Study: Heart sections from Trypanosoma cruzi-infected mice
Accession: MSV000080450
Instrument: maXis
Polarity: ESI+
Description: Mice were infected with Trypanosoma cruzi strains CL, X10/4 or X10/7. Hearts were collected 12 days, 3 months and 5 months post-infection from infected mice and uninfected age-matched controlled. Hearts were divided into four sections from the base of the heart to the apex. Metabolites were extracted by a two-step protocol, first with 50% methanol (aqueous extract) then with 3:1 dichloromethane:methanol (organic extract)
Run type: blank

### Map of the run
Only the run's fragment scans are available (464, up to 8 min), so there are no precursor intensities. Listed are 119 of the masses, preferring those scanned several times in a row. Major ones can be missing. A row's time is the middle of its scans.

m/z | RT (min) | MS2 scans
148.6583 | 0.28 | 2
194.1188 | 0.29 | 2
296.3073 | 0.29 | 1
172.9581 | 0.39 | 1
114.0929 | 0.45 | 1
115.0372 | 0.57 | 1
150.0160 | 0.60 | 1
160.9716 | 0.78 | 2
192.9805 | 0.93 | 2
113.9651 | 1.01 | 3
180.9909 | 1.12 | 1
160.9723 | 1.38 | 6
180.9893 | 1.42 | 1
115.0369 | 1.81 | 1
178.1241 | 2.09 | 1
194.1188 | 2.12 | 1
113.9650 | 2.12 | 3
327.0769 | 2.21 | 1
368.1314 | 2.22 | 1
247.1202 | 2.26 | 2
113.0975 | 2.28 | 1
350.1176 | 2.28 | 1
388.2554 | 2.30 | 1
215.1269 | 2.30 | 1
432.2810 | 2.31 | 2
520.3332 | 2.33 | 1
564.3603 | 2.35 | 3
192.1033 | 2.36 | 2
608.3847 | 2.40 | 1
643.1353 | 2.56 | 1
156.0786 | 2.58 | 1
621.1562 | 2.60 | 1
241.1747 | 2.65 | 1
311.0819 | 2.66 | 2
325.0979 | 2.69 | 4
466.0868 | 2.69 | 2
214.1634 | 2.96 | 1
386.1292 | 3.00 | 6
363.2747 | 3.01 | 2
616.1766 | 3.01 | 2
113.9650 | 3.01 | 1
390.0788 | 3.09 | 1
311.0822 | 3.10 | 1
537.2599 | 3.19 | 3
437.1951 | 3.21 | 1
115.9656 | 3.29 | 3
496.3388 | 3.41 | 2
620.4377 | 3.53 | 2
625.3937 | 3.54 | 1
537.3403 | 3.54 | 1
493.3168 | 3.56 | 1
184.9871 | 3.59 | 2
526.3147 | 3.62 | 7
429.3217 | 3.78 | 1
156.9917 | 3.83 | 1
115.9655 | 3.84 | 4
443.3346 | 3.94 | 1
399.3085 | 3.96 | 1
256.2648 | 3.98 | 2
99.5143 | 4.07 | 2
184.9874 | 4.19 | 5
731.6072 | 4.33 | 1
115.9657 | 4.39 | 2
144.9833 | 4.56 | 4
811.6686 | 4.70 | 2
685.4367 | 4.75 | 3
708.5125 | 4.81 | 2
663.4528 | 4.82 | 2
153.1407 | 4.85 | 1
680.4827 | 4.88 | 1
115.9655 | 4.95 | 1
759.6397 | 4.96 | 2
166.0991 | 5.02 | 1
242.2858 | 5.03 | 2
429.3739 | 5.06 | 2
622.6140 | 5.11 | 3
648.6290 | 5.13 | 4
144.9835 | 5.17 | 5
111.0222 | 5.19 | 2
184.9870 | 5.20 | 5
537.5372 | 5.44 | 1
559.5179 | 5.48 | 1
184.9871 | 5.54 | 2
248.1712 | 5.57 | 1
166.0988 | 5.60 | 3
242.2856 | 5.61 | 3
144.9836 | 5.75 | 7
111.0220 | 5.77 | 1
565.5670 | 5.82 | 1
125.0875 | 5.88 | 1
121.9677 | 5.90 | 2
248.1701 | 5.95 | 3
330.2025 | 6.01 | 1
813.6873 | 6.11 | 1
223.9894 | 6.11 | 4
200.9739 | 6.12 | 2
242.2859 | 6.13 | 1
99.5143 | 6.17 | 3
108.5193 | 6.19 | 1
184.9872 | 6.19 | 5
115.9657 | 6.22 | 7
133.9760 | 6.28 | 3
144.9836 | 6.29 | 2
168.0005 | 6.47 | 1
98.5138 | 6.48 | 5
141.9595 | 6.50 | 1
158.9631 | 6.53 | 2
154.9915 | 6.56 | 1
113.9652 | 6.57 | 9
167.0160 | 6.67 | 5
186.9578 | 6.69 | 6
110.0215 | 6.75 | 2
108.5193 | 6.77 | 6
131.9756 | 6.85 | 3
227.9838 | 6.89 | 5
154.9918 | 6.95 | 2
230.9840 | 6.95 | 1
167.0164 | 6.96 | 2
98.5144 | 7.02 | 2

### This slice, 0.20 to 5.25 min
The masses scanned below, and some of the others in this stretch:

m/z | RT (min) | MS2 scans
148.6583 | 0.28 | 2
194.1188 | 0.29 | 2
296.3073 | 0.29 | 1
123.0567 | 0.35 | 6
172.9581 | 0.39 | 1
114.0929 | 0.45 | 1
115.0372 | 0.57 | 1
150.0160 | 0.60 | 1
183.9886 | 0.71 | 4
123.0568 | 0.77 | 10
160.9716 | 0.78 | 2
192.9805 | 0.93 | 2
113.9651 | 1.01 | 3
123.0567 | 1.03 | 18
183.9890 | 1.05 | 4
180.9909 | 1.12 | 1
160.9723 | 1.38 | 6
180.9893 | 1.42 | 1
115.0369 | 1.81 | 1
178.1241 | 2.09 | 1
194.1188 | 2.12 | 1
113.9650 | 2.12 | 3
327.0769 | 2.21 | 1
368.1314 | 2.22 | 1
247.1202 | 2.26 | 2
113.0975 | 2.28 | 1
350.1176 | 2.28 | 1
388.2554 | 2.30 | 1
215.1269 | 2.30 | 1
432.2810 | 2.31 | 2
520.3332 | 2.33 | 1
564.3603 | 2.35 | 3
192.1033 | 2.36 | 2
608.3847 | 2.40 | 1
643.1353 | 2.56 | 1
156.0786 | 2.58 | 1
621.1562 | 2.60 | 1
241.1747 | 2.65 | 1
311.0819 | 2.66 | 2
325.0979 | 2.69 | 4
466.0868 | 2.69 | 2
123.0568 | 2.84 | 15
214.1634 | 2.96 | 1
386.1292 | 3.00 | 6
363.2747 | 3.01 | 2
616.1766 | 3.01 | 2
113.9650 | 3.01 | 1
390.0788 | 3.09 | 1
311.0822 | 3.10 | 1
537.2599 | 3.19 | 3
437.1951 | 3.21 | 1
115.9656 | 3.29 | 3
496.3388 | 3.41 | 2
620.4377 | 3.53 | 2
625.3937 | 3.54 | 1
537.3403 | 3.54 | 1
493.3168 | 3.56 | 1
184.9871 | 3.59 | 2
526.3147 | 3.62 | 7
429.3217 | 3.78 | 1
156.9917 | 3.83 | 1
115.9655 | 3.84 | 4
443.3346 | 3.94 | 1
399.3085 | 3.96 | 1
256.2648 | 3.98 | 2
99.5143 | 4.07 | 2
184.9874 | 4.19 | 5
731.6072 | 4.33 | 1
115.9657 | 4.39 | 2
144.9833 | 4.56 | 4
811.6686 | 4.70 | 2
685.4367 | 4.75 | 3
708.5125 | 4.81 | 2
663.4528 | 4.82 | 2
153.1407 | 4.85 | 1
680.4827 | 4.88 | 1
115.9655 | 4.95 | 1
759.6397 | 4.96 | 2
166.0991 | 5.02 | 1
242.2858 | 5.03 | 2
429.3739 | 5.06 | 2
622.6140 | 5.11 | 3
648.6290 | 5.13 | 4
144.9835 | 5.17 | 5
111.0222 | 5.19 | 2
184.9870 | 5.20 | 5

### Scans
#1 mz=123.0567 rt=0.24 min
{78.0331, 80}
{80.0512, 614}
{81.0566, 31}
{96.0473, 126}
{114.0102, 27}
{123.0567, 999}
Precursor loses HNCO to 80.0512. Tentatively Nicotinamide, NC(=O)c1cccnc1 (C6H6N2O, [M+H]+). A better scan would help confirm this. Estimated probability 0.57.
Ranked candidates for C6H6N2O [M+H]+: Nicotinamide, NC(=O)c1cccnc1 (57%) | something else (43%)

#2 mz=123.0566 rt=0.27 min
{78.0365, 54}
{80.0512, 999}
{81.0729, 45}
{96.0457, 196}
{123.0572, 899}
Precursor loses HCN to 96.0457, HNCO to 80.0512. Formula: undetermined. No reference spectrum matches.

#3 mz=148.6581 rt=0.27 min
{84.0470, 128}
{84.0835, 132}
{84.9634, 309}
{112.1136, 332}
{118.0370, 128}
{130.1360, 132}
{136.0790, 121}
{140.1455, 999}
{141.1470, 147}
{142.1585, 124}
Formula: undetermined. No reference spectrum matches.

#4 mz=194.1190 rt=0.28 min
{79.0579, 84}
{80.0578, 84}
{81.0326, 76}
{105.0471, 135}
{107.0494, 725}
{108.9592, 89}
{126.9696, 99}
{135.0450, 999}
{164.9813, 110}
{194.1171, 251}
Fragment formulas: 135.0450 C8H7O2+, 107.0494 C7H7O+, 81.0326 C5H5O+. The ion is C11H16NO2+. Estimated probability 0.93.

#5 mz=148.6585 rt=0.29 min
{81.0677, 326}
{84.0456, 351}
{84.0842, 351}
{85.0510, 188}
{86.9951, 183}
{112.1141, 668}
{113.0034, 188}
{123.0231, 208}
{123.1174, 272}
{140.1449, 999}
Formula: undetermined. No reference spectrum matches.

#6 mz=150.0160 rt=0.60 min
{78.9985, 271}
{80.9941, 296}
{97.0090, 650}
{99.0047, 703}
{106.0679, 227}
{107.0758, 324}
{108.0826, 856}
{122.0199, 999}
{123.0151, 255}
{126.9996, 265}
Formula: undetermined. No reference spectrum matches.

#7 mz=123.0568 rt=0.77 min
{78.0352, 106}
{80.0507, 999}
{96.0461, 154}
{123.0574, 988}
Precursor loses HCN to 96.0461, HNCO to 80.0507, CH3NO to 78.0352. Formula: undetermined. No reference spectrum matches.

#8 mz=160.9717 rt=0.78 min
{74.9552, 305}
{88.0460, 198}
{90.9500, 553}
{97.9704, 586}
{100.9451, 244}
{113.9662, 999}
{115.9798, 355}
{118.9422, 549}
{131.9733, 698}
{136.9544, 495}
Reads as inorganic or metal-containing ion. Estimated probability 0.80.

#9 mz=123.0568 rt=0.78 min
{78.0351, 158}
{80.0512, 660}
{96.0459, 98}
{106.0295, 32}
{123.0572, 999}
Precursor loses HCN to 96.0459, HNCO to 80.0512, CH3NO to 78.0351. Formula: undetermined. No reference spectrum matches.

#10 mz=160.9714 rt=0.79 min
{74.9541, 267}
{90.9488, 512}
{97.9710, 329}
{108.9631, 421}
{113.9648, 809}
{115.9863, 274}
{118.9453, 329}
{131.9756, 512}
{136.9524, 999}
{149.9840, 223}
Reads as inorganic or metal-containing ion. Estimated probability 0.80.

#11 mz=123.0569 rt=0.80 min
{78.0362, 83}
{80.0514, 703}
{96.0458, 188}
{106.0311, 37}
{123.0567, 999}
Precursor loses HCN to 96.0458, HNCO to 80.0514, CH3NO to 78.0362. Formula: undetermined. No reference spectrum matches.

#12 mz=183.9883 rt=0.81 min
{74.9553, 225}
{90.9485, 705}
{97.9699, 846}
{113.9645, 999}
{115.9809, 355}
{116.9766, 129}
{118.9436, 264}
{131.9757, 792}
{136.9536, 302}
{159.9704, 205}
Reads as inorganic or metal-containing ion. Estimated probability 0.80.

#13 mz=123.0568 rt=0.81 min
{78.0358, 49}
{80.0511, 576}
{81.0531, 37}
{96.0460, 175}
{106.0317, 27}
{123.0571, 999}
Precursor loses HCN to 96.0460, HNCO to 80.0511. Formula: undetermined. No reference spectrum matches.

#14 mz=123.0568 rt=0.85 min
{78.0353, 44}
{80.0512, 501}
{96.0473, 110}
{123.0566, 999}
Best ion formula, uncertain: C4H12O2P+. May be an in-source fragment.

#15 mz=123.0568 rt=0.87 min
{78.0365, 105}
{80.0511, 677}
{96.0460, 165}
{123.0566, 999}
Precursor loses HCN to 96.0460, HNCO to 80.0511, CH3NO to 78.0365. Tentatively Nicotinamide, NC(=O)c1cccnc1 (C6H6N2O, [M+H]+). A better scan would help confirm this. Estimated probability 0.55.
Ranked candidates for C6H6N2O [M+H]+: Nicotinamide, NC(=O)c1cccnc1 (55%) | something else (45%)

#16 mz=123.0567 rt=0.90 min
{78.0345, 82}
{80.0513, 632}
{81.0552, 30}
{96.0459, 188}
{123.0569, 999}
Precursor loses HCN to 96.0459, HNCO to 80.0513, CH3NO to 78.0345. The ion is C6H7N2O+. A better scan would help confirm this.

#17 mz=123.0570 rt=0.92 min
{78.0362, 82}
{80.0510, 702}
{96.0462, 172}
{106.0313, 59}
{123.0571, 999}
Precursor loses HCN to 96.0462, HNCO to 80.0510, CH3NO to 78.0362. Formula: undetermined. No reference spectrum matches.

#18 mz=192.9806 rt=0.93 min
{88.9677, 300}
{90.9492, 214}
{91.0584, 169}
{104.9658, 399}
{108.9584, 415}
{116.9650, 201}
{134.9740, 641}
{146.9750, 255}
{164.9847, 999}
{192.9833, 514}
Reads as inorganic or metal-containing ion. A better scan would help confirm this. Estimated probability 0.76.

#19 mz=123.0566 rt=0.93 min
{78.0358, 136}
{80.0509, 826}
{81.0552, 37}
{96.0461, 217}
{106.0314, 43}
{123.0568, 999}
Assigned product ions: 96.0461 C5H6NO+, 80.0509 C5H6N+. [M+H]+ of C6H6N2O: Nicotinamide, NC(=O)c1cccnc1. Estimated probability 0.91. Likely class: Pyridines and derivatives.
Ranked candidates for C6H6N2O [M+H]+: Nicotinamide, NC(=O)c1cccnc1 (91%) | something else (9%)

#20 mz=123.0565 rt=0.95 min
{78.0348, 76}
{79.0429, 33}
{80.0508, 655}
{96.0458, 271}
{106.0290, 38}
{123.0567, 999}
Precursor loses HCN to 96.0458, HNCO to 80.0508, CH3NO to 78.0348. Fragment formulas: 96.0458 C5H6NO+, 80.0508 C5H6N+. [M+H]+ of C6H6N2O, probably Nicotinamide, NC(=O)c1cccnc1. Estimated probability 0.89. Likely class: Pyridines and derivatives.
Ranked candidates for C6H6N2O [M+H]+: Nicotinamide, NC(=O)c1cccnc1 (89%) | something else (11%)

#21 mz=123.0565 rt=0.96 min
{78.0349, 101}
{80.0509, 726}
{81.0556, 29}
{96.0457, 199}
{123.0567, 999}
Fragments: 96.0457 C5H6NO+, 80.0509 C5H6N+. [M+H]+ of C6H6N2O: Nicotinamide, NC(=O)c1cccnc1. Estimated probability 0.91. Likely class: Pyridines and derivatives.
Ranked candidates for C6H6N2O [M+H]+: Nicotinamide, NC(=O)c1cccnc1 (91%) | something else (9%)

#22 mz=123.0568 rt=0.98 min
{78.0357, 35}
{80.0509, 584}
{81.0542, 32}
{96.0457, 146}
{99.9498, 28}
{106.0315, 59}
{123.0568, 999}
Precursor loses HCN to 96.0457, HNCO to 80.0509. Formula: undetermined. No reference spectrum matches.

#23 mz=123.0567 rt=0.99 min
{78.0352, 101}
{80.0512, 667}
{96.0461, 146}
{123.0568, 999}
Precursor loses HCN to 96.0461, HNCO to 80.0512, CH3NO to 78.0352. [M+H]+ of C6H6N2O, probably Nicotinamide, NC(=O)c1cccnc1. Estimated probability 0.74. Likely class: Pyridines and derivatives. A better scan would help confirm this.
Ranked candidates for C6H6N2O [M+H]+: Nicotinamide, NC(=O)c1cccnc1 (74%) | something else (26%)

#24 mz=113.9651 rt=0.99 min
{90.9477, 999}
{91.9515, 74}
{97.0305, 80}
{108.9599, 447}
Reads as iron adduct ion (FeC2H4NO+). A better scan would help confirm this. Estimated probability 0.90.

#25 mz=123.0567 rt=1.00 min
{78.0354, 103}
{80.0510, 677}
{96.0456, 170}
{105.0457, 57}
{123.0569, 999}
Precursor loses HCN to 96.0456, HNCO to 80.0510, CH3NO to 78.0354. [M+H]+ of C6H6N2O, probably Nicotinamide, NC(=O)c1cccnc1. Estimated probability 0.75. Likely class: Pyridines and derivatives. A better scan would help confirm this.
Ranked candidates for C6H6N2O [M+H]+: Nicotinamide, NC(=O)c1cccnc1 (75%) | something else (25%)

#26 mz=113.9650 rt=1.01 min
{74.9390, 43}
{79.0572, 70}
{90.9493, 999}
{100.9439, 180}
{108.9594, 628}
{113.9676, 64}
Reads as iron adduct ion (FeC2H4NO+). A better scan would help confirm this. Estimated probability 0.94.

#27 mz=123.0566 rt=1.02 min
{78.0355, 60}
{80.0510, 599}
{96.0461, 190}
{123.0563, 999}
Precursor loses HCN to 96.0461, HNCO to 80.0510, CH3NO to 78.0355. Peaks explained: 96.0461 C5H6NO+, 80.0510 C5H6N+, 78.0355 C5H4N+. [M+H]+ of C6H6N2O, probably Nicotinamide, NC(=O)c1cccnc1. Estimated probability 0.90. Likely class: Pyridines and derivatives.
Ranked candidates for C6H6N2O [M+H]+: Nicotinamide, NC(=O)c1cccnc1 (90%) | something else (10%)

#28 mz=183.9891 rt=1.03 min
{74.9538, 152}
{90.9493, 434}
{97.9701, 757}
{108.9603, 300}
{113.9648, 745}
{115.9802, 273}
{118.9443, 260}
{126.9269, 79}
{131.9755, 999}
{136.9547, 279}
Reads as inorganic or metal-containing ion. Estimated probability 0.80.

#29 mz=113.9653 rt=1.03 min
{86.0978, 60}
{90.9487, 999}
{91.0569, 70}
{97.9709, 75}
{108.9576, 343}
Reads as iron adduct ion (FeC2H4NO+). A better scan would help confirm this. Estimated probability 0.94.

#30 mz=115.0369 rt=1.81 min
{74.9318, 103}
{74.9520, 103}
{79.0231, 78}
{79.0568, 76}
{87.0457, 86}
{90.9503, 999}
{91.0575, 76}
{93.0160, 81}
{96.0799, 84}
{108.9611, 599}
Reads as inorganic or metal-containing ion. A better scan would help confirm this. Estimated probability 0.53.

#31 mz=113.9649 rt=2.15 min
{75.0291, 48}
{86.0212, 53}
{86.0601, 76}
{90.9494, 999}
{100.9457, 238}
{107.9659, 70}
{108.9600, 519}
Reads as iron adduct ion (FeC2H4NO+). Estimated probability 0.96.

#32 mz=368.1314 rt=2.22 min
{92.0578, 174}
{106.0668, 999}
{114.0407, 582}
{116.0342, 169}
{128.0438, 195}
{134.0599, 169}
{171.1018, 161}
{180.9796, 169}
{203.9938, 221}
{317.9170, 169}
Formula: undetermined. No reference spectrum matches.

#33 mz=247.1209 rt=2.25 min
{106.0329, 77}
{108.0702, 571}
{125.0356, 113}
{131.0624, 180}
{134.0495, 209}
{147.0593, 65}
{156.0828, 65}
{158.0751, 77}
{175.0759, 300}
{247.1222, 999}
Formula: undetermined. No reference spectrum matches.

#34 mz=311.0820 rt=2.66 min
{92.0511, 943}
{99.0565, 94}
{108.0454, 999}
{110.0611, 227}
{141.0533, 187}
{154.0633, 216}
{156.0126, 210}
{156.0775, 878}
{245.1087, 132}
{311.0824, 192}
Fragment formulas: 156.0775 C6H10N3O2+, 156.0126 C6H6NO2S+, 108.0454 C6H6NO+, 99.0565 C4H7N2O+, 92.0511 C6H6N+. [M+H]+ of Sulfadimethoxine (C12H14N4O4S); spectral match. COc1cc(NS(=O)(=O)c2ccc(N)cc2)nc(OC)n1 Stereochemistry is not determined. Compound class: Benzene and substituted derivatives.

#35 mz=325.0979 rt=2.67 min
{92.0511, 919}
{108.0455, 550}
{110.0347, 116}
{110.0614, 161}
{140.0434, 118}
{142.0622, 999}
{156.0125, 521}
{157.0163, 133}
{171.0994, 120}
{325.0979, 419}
Assigned ions: 156.0125 C6H6NO2S+, 142.0622 C5H8N3O2+, 110.0614 C6H8NO+, 110.0347 C4H4N3O+, 108.0455 C6H6NO+, 92.0511 C6H6N+. Likely formula C13H16N4O4S ([M+H]+, ion C13H17N4O4S+). Estimated probability 0.95. Likely class: Benzene and substituted derivatives.
Ranked candidates for C13H16N4O4S [M+H]+: CCOc1cc(NS(=O)(=O)c2ccc(N)cc2)nc(OC)n1 (in silico) (15%) | CCOc1nc(NS(=O)(=O)c2ccc(N)cc2)cc(OC)n1 (in silico) (5%) | something else (80%)

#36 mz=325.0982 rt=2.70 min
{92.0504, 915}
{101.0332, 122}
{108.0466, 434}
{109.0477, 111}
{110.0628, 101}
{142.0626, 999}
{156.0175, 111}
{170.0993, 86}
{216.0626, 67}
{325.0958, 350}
Fragment formulas: 101.0332 C3H5N2O2+, 92.0504 C6H6N+. Likely formula C13H16N4O4S ([M+H]+, ion C13H17N4O4S+). Estimated probability 0.94. Likely class: Benzene and substituted derivatives.
Ranked candidates for C13H16N4O4S [M+H]+: CCOc1cc(NS(=O)(=O)c2ccc(N)cc2)nc(OC)n1 (in silico) (15%) | CCOc1nc(NS(=O)(=O)c2ccc(N)cc2)cc(OC)n1 (in silico) (5%) | something else (80%)

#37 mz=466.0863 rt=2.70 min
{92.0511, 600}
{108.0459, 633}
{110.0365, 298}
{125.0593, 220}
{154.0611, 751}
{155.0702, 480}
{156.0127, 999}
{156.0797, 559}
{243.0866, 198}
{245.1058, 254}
Fragments: 156.0127 C6H6NO2S+, 154.0611 C6H8N3O2+. Tentatively COc1cc(NS(=O)(=O)c2ccc(NS(=O)(=O)c3ccc(N)cc3)cc2)nc(OC)n1 (C18H19N5O6S2, [M+H]+). Estimated probability 0.61. Likely class: Benzene and substituted derivatives.
Ranked candidates for C18H19N5O6S2 [M+H]+: COc1cc(NS(=O)(=O)c2ccc(NS(=O)(=O)c3ccc(N)cc3)cc2)nc(OC)n1 (61%) | COc1ncnc(NS(=O)(=O)c2ccc(NS(=O)(=O)c3ccc(N)cc3)cc2)c1OC (8%) | something else (31%)

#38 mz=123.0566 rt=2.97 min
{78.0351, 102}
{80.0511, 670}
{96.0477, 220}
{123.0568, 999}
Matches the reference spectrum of Nicotinamide. Formula C6H6N2O, ion [M+H]+, structure NC(=O)c1cccnc1. The spectrum does not separate it from Isonicotinamide (NC(=O)c1ccncc1). Class: Organoheterocyclic compounds / Pyridines and derivatives.

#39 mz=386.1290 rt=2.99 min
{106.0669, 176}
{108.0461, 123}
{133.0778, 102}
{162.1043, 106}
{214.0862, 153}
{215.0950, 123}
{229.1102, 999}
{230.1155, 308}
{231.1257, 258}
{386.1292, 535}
Fragment formulas: 214.0862 C13H12NO2+, 106.0669 C7H8N+. Likely formula C18H19N5O3S ([M+H]+, ion C18H20N5O3S+). Estimated probability 0.96.
Ranked candidates for C18H19N5O3S [M+H]+: COc1cc(NS(=O)(=O)c2ccc(N)cc2)nc(N(C)c2ccccc2)n1 (in silico) (10%) | something else (90%)

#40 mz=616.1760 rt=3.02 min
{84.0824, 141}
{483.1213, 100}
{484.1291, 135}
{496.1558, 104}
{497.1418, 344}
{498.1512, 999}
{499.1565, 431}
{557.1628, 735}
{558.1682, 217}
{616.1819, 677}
Formula: undetermined. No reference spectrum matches.

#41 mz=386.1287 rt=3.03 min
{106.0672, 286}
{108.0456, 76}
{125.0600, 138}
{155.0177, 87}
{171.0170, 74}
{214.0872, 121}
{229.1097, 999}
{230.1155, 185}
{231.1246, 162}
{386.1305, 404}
Peaks explained: 231.1246 C12H15N4O+, 125.0600 C7H9O2+, 106.0672 C4H12NS+. Likely formula C18H19N5O3S ([M+H]+, ion C18H20N5O3S+). Estimated probability 0.95.
Ranked candidates for C18H19N5O3S [M+H]+: COc1cc(NS(=O)(=O)c2ccc(N)cc2)nc(N(C)c2ccccc2)n1 (in silico) (10%) | something else (90%)

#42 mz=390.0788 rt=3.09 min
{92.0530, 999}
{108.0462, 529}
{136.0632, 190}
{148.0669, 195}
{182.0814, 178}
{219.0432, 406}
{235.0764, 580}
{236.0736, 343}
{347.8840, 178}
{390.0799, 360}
Formula: undetermined. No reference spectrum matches.

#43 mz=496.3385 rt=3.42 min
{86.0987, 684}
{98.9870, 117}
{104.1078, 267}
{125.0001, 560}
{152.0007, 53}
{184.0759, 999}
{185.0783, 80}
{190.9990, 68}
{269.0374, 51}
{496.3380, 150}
Peaks explained: 184.0759 C12H10NO+, 125.0001 C2H6O4P+, 104.1078 C5H14NO+. Fragments are those of a lysophosphatidylcholine. Mass fits LPC 16:0, C24H50NO7P, as [M+H]+.

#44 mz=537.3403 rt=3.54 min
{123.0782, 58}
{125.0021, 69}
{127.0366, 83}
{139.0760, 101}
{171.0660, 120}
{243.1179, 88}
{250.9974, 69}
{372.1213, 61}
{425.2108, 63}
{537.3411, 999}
The ion is C28H50NaO8+. Another ion of the same compound would help confirm this.

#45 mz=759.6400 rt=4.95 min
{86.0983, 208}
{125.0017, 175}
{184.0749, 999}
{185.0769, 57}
Lipid: SM 38:1;O2 (C43H87N2O6P, [M+H]+).

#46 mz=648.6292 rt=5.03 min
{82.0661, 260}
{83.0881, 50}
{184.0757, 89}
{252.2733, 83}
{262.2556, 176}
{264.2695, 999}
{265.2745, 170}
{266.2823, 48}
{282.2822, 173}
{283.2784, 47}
Peaks explained: 282.2822 C18H36NO+, 266.2823 C18H36N+, 264.2695 C18H34N+, 262.2556 C18H32N+, 82.0661 C5H8N+. Lipid: Cer 18:1;O2/24:1 (C42H81NO3, [M+H]+).

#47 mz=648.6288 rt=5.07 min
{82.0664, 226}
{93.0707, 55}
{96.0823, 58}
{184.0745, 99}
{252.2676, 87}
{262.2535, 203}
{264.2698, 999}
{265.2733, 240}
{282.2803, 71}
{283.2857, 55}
Assigned ions: 264.2698 C18H34N+, 262.2535 C18H32N+, 252.2676 C17H34N+, 82.0664 C5H8N+. ceramide; Cer 18:1;O2/24:1; C42H81NO3; [M+H]+. Double-bond positions are not determined.

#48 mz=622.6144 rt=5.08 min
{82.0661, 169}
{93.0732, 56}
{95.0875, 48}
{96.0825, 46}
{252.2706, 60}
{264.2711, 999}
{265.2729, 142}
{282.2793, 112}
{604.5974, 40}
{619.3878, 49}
Assigned product ions: 282.2793 C18H36NO+, 264.2711 C18H34N+, 252.2706 C17H34N+, 82.0661 C5H8N+. [M+H]+ of Cer 18:1;O2/22:0, C40H79NO3 (rule-based lipid annotation).

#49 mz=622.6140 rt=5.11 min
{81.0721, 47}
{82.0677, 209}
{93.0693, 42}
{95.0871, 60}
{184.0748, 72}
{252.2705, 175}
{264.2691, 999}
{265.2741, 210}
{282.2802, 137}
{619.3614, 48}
Fragments: 282.2802 C18H36NO+, 264.2691 C18H34N+, 252.2705 C17H34N+, 95.0871 C7H11+, 93.0693 C7H9+. ceramide; Cer 18:1;O2/22:0; C40H79NO3; [M+H]+. Double-bond positions are not determined.

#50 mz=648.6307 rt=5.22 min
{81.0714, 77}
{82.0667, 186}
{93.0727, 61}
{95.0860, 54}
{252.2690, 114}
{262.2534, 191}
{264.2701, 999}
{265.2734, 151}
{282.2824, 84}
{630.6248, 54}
Assigned product ions: 630.6248 C42H80NO2+, 264.2701 C18H34N+, 262.2534 C18H32N+, 252.2690 C17H34N+, 82.0667 C5H8N+, 81.0714 C6H9+. Cer 18:1;O2/24:1, C42H81NO3, [M+H]+; ceramide by its class-specific fragments.

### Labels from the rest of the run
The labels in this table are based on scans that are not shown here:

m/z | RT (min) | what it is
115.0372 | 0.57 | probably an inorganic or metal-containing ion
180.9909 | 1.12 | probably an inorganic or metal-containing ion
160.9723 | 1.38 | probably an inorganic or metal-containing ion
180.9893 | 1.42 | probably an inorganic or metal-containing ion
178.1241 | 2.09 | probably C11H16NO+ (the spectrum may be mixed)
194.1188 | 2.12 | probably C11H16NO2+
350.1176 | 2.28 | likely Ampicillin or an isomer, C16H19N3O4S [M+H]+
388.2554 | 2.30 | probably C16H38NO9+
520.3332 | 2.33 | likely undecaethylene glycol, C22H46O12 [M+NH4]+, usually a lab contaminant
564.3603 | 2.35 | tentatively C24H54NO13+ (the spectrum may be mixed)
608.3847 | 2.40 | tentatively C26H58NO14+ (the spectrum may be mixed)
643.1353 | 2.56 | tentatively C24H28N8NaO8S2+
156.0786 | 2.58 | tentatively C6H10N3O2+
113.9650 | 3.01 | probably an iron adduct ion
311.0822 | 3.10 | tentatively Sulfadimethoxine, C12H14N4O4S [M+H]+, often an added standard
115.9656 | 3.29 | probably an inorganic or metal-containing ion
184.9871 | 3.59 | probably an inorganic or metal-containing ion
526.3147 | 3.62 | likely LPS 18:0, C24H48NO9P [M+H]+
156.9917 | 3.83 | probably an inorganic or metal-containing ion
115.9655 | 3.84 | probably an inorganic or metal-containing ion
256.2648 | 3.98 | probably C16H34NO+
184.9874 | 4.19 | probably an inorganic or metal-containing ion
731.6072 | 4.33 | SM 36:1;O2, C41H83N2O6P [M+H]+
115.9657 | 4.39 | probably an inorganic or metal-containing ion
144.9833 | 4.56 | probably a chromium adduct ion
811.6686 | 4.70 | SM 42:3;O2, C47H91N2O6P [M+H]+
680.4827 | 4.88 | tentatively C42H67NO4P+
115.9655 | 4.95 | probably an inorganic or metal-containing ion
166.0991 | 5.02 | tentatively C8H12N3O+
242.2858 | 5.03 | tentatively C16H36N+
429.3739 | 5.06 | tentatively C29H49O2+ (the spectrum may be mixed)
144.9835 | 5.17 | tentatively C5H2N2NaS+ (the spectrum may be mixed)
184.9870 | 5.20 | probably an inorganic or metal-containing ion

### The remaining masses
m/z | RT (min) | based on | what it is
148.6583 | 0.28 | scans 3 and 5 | unknown
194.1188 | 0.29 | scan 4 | C11H16NO2+
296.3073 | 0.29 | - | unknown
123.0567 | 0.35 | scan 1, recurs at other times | tentatively Nicotinamide, C6H6N2O [M+H]+ (perhaps background, or a peak's tail)
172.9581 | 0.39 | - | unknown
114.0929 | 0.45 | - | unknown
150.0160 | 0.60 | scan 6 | unknown
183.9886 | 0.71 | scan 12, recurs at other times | probably an inorganic or metal-containing ion (perhaps background, or a peak's tail)
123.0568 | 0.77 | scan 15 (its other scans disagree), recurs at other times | tentatively Nicotinamide, C6H6N2O [M+H]+ (perhaps background, or a peak's tail)
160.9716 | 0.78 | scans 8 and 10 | probably an inorganic or metal-containing ion
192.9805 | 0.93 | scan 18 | probably an inorganic or metal-containing ion
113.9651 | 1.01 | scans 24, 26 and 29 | probably an iron adduct ion
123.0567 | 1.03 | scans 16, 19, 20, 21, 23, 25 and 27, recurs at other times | Nicotinamide, C6H6N2O [M+H]+ (perhaps background, or a peak's tail)
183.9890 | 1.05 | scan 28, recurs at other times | probably an inorganic or metal-containing ion (perhaps background, or a peak's tail)
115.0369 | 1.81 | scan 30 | probably an inorganic or metal-containing ion
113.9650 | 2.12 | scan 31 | probably an iron adduct ion
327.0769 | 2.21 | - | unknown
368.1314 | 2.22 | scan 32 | unknown
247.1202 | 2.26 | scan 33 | unknown
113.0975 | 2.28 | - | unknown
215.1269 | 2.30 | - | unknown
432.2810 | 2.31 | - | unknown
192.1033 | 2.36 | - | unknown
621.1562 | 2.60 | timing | probably [2M+H]+ of the molecule that gives 311.0819 (putatively Sulfadimethoxine), often an added standard
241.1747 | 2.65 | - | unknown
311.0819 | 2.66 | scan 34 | putatively Sulfadimethoxine, C12H14N4O4S [M+H]+, often an added standard
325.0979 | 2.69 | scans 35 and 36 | probably C13H16N4O4S [M+H]+
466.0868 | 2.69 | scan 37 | tentatively COc1cc(NS(=O)(=O)c2ccc(NS(=O)(=O)c3ccc(N)cc3)cc2)nc(OC)n1, C18H19N5O6S2 [M+H]+, often an added standard
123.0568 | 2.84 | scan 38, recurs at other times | putatively Nicotinamide or an isomer, C6H6N2O [M+H]+ (perhaps background, or a peak's tail)
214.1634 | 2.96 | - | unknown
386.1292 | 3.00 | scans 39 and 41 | probably C18H19N5O3S [M+H]+
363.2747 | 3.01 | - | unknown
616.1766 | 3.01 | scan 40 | unknown
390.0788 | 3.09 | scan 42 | unknown
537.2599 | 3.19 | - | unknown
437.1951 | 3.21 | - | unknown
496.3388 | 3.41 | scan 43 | LPC 16:0, C24H50NO7P [M+H]+
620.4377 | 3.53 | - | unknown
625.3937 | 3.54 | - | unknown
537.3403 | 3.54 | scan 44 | probably C28H50NaO8+
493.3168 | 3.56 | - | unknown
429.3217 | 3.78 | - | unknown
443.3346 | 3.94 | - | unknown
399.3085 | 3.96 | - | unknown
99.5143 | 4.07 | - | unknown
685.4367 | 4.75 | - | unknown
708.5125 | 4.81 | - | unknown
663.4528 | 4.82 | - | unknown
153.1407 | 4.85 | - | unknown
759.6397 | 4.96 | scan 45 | SM 38:1;O2, C43H87N2O6P [M+H]+
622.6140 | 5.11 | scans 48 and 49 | Cer 18:1;O2/22:0, C40H79NO3 [M+H]+
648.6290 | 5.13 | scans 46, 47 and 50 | Cer 18:1;O2/24:1, C42H81NO3 [M+H]+
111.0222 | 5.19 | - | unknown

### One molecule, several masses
- At 2.66 min, 2 masses probably come from one molecule, putatively Sulfadimethoxine (C12H14N4O4S), often an added standard: 311.0819 [M+H]+ and 621.1562 [2M+H]+.